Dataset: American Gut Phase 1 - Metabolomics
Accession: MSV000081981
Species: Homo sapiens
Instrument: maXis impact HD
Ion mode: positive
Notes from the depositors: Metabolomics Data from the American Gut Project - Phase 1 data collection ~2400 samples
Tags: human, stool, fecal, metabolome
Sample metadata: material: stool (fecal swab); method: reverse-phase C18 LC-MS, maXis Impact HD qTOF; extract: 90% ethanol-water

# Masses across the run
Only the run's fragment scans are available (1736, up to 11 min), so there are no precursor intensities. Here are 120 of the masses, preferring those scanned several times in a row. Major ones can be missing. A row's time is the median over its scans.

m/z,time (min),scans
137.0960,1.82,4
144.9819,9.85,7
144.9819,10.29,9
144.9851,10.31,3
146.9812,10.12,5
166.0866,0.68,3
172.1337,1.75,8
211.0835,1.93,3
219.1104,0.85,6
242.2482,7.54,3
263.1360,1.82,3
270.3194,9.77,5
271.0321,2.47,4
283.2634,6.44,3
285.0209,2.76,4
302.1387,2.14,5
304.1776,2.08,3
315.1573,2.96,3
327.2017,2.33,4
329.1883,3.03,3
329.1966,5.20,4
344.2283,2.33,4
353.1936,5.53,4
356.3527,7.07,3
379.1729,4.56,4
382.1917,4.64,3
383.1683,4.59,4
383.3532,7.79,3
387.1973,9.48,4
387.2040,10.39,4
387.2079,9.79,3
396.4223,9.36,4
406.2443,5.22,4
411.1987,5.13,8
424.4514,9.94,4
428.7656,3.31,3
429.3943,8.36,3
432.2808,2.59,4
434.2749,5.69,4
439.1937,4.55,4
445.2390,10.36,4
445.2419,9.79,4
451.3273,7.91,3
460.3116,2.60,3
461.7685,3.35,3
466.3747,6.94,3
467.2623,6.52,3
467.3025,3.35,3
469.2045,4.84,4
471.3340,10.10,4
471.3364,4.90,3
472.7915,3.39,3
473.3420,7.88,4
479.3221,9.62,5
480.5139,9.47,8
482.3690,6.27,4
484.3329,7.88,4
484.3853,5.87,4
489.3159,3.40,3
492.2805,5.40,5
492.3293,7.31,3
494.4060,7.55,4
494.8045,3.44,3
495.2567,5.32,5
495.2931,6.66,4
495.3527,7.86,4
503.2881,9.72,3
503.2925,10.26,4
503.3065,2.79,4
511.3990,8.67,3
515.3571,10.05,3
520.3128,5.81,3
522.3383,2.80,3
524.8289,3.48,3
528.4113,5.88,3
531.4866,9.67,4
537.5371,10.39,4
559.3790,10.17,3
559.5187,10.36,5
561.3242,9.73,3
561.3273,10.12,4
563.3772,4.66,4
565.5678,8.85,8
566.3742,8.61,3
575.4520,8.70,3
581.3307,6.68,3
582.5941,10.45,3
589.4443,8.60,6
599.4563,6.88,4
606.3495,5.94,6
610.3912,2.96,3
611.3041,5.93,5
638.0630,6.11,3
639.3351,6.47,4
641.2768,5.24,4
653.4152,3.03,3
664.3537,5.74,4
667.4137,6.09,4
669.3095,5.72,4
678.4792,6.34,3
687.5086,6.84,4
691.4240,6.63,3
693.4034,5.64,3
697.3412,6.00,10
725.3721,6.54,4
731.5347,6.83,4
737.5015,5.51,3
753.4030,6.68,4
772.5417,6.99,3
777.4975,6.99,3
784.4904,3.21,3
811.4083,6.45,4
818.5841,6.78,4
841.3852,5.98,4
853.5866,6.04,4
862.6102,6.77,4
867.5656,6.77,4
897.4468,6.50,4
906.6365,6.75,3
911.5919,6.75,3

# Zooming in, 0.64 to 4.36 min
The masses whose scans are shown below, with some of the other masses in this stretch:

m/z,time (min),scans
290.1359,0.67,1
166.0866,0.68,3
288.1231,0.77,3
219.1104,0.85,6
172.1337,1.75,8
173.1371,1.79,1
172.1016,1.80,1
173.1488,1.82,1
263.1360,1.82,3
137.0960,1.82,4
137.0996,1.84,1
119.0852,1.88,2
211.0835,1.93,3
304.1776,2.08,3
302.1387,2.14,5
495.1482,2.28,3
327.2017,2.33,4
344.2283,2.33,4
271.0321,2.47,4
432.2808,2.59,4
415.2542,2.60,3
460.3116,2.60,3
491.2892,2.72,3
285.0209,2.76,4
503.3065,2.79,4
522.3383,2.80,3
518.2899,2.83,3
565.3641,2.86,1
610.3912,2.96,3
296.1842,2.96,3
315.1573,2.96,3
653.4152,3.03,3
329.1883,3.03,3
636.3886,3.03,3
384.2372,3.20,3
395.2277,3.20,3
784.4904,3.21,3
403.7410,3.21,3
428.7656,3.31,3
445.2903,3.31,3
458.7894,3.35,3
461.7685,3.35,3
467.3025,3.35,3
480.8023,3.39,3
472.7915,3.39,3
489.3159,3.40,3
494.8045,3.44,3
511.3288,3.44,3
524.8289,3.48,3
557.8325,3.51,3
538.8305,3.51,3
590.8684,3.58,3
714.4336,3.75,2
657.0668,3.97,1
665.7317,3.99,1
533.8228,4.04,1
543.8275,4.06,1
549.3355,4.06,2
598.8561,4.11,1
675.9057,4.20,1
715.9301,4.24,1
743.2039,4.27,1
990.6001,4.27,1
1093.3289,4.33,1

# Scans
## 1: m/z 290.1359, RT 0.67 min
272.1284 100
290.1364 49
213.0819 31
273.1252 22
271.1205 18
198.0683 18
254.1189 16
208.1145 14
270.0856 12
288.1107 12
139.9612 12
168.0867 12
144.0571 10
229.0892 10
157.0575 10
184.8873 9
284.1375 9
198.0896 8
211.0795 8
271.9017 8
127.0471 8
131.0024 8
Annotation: Composition C11H20N3O6+; not identified further. A better scan would help confirm this.

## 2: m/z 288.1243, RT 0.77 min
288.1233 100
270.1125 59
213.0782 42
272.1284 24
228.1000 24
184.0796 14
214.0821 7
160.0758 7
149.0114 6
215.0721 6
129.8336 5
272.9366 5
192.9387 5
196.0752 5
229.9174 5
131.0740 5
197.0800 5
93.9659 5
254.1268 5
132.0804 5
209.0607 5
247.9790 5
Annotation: Ion C16H18NO4+, likely [M+H]+ of C16H17NO4; structure open. Estimated probability 0.90. Class: Phenanthrenes and derivatives.
Assigned peaks:
132.0804 = C9H10N+
160.0758 = C10H10NO+
196.0752 = C13H10NO+ (loss of C3H8O3)
197.0800 = C10H13O4+ (loss of C6H5N)
213.0782 = C13H11NO2+•
215.0721 = C16H9N+•
270.1125 = C16H16NO3+ (loss of H2O)
288.1233 = C16H18NO4+ (precursor)
Possible structures for C16H17NO4 [M+H]+ (probability):
Noroxymorphone, O=C1CCC2(O)C3Cc4ccc(O)c5c4C2(CCN3)C1O5 (0.49)
not listed (0.51)

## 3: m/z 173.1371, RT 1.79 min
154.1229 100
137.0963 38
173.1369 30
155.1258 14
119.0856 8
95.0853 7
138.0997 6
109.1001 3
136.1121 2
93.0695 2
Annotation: [M+H]+ of C9H17NO2, probably gabapentin, NCC1(CC(=O)O)CCCCC1. The selected precursor is its M+1 isotope peak. Estimated probability 0.75.

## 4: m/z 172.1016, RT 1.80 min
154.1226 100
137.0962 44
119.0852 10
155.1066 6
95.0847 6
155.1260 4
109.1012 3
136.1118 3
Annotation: Fragments with one fitting formula: 95.0847 C7H11+.

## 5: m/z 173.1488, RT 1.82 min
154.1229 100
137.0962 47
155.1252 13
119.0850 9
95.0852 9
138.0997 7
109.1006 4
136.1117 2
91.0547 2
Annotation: Not annotated.

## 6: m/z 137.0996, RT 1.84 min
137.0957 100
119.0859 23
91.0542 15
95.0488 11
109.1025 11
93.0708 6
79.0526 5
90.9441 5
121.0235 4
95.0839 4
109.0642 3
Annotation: No annotation.

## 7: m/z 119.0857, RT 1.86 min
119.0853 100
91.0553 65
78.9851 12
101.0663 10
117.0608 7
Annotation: Best ion formula, uncertain: C9H11+.

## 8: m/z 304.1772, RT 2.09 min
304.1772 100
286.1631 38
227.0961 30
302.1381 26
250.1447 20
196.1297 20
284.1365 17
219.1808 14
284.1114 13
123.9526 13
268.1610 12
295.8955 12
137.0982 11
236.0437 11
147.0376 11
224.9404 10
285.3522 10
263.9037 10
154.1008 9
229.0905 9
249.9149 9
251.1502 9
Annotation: Mass differences fit 3 H2O to 250.1447.

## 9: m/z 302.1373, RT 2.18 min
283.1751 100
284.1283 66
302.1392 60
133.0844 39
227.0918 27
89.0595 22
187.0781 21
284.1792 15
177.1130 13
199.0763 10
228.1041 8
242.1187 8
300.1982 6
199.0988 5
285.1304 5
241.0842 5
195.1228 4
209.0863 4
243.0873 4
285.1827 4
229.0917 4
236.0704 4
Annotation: Ion C17H20NO4+, likely [M+H]+ of C17H19NO4; structure open.

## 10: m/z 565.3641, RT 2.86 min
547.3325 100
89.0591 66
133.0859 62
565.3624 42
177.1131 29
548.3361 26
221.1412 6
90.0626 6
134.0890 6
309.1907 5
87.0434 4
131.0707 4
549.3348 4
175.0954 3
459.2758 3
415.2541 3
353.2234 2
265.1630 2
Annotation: Fragments with one fitting formula: 89.0591 C4H9O2+.

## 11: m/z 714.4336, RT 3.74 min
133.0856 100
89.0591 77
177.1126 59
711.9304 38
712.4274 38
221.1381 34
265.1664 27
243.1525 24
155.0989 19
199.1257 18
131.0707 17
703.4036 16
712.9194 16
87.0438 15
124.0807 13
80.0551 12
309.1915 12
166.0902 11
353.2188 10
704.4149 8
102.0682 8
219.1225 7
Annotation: Fragments with one fitting formula: 131.0707 C6H11O3+, 89.0591 C4H9O2+, 87.0438 C4H7O2+.

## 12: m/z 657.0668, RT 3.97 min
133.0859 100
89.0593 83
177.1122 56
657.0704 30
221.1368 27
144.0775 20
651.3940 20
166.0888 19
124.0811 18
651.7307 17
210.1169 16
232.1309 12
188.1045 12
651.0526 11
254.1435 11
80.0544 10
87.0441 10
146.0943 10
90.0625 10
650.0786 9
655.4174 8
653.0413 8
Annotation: Fragments with one fitting formula: 89.0593 C4H9O2+, 87.0441 C4H7O2+.

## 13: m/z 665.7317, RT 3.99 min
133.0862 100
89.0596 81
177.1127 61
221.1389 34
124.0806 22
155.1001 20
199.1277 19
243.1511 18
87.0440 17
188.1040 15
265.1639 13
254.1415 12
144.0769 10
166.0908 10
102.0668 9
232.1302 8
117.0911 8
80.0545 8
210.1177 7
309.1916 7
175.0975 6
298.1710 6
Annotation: Fragments with one fitting formula: 117.0911 C6H13O2+, 89.0596 C4H9O2+, 87.0440 C4H7O2+.

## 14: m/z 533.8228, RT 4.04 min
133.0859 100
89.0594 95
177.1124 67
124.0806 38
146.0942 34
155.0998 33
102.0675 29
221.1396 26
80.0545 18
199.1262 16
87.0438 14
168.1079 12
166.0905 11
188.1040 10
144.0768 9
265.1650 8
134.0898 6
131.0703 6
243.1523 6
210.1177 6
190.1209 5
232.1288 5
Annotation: Fragments with one fitting formula: 131.0703 C6H11O3+, 89.0594 C4H9O2+, 87.0438 C4H7O2+.

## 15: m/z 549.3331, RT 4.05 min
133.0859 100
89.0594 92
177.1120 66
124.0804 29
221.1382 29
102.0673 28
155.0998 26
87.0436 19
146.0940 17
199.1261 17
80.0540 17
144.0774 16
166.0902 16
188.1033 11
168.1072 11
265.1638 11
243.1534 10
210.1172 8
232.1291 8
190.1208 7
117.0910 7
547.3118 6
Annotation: Fragments with one fitting formula: 117.0910 C6H13O2+, 89.0594 C4H9O2+, 87.0436 C4H7O2+.

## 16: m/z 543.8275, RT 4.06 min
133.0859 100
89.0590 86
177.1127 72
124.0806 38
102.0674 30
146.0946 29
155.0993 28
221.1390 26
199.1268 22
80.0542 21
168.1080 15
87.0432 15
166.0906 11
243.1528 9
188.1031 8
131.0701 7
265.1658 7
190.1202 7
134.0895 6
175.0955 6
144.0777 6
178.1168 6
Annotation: Fragments with one fitting formula: 89.0590 C4H9O2+, 87.0432 C4H7O2+.

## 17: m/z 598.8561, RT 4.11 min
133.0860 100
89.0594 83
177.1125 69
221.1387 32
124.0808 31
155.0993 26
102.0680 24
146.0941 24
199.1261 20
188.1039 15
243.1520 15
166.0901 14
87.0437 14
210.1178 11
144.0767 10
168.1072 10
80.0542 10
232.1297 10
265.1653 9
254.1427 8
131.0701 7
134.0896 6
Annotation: Fragments with one fitting formula: 89.0594 C4H9O2+, 87.0437 C4H7O2+.

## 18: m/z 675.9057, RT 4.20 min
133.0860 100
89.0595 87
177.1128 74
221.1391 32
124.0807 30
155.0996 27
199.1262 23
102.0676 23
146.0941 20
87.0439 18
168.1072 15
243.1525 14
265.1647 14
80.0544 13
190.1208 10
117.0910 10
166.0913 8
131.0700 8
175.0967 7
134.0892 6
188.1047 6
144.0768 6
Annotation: Fragments with one fitting formula: 117.0910 C6H13O2+, 89.0595 C4H9O2+, 87.0439 C4H7O2+.

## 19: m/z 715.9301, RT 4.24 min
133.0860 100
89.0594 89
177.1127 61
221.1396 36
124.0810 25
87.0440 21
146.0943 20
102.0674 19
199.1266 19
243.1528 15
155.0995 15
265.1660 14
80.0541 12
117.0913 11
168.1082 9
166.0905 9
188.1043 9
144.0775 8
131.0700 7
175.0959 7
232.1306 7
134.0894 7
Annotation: Fragments with one fitting formula: 117.0913 C6H13O2+, 89.0594 C4H9O2+, 87.0440 C4H7O2+.

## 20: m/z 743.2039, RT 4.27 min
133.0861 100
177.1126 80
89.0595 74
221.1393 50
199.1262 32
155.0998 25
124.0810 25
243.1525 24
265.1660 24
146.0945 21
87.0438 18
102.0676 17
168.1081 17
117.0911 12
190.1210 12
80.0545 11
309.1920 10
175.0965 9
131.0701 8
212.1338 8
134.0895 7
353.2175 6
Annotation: Fragments with one fitting formula: 117.0911 C6H13O2+, 89.0595 C4H9O2+, 87.0438 C4H7O2+.

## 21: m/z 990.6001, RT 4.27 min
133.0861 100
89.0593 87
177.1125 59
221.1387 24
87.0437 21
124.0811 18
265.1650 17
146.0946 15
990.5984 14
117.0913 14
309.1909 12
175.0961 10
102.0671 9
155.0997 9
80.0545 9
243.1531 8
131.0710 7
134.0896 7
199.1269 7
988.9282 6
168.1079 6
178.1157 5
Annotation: Fragments with one fitting formula: 131.0710 C6H11O3+, 117.0913 C6H13O2+, 89.0593 C4H9O2+, 87.0437 C4H7O2+.

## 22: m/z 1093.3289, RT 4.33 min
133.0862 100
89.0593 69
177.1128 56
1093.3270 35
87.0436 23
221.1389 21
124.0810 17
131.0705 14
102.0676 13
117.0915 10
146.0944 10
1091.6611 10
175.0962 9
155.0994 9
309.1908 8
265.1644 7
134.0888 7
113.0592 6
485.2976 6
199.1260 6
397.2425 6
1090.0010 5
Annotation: Fragments with one fitting formula: 131.0705 C6H11O3+, 117.0915 C6H13O2+, 89.0593 C4H9O2+, 87.0436 C4H7O2+.

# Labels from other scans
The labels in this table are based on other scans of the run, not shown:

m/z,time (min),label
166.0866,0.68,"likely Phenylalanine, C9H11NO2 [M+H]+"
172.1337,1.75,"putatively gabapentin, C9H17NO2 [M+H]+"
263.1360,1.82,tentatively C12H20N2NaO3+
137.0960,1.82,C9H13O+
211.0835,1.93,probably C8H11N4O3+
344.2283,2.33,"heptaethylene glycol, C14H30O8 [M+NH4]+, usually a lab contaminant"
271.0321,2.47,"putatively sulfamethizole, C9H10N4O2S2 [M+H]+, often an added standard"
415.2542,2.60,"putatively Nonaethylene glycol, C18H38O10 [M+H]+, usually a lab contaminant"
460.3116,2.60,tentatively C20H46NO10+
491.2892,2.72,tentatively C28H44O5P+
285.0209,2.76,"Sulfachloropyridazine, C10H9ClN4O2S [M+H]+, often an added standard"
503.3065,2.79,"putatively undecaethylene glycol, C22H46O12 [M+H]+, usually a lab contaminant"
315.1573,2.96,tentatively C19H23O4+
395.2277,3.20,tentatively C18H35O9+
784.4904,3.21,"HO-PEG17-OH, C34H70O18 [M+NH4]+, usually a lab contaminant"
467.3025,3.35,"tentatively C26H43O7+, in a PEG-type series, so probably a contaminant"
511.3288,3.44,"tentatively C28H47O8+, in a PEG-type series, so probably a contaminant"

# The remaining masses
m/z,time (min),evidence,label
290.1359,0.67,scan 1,probably C11H20N3O6+
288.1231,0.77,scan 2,probably C16H17NO4 [M+H]+
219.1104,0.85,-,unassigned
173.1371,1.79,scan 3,perhaps an isotope peak of C9H18NO2+
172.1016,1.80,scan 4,unassigned
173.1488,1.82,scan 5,unassigned
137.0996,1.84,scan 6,unassigned
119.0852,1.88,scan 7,tentatively C9H11+
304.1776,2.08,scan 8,unassigned
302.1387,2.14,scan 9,probably C17H19NO4 [M+H]+
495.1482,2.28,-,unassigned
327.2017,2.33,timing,"probably [M+H]+ of the molecule that gives 344.2283 (heptaethylene glycol), usually a lab contaminant"
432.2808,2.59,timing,"probably [M+NH4]+ of the molecule that gives 415.2542 (putatively Nonaethylene glycol), usually a lab contaminant"
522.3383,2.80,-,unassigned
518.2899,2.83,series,"probably a PEG-type polymer or detergent, in a series 44.026 Da apart in neutral mass"
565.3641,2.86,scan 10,unassigned
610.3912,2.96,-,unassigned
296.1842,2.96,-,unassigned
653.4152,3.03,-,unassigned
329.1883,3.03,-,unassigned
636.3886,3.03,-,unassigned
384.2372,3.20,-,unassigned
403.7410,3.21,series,"probably a PEG-type polymer or detergent, in a series 44.026 Da apart in neutral mass"
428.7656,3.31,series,"probably a PEG-type polymer or detergent, in a series 44.026 Da apart in neutral mass"
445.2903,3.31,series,"probably a PEG-type polymer or detergent, in a series 44.026 Da apart in neutral mass"
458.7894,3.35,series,"probably a PEG-type polymer or detergent, in a series 44.026 Da apart in neutral mass"
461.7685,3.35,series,"probably a PEG-type polymer or detergent, in a series 44.026 Da apart in neutral mass"
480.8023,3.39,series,"probably a PEG-type polymer or detergent, in a series 44.026 Da apart in neutral mass"
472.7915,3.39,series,"probably a PEG-type polymer or detergent, in a series 44.026 Da apart in neutral mass"
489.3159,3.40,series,"probably a PEG-type polymer or detergent, in a series 44.026 Da apart in neutral mass"
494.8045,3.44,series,"probably a PEG-type polymer or detergent, in a series 44.026 Da apart in neutral mass"
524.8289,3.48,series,"probably a PEG-type polymer or detergent, in a series 44.026 Da apart in neutral mass"
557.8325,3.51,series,"probably a PEG-type polymer or detergent, in a series 44.026 Da apart in neutral mass"
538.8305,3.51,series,"probably a PEG-type polymer or detergent, in a series 44.026 Da apart in neutral mass"
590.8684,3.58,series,"probably a PEG-type polymer or detergent, in a series 44.026 Da apart in neutral mass"
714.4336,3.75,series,"probably a PEG-type polymer or detergent, in a series 44.026 Da apart in neutral mass"
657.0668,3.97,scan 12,unassigned
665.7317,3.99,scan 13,unassigned
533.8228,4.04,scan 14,unassigned
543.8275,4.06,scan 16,unassigned
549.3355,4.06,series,"probably a PEG-type polymer or detergent, in a series 44.026 Da apart in neutral mass"
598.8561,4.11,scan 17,unassigned
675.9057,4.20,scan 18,unassigned
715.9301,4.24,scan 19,unassigned
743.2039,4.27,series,"probably a PEG-type polymer or detergent, in a series 44.026 Da apart in neutral mass"
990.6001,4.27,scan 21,unassigned
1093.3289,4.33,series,"probably a PEG-type polymer or detergent, in a series 44.026 Da apart in neutral mass"

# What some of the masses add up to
- At 2.33 min, 2 masses probably come from one molecule, heptaethylene glycol (C14H30O8), usually a lab contaminant: 344.2283 [M+NH4]+ and 327.2017 [M+H]+.
- At 2.60 min, 2 masses probably come from one molecule, putatively Nonaethylene glycol (C18H38O10), usually a lab contaminant: 415.2542 [M+H]+ and 432.2808 [M+NH4]+.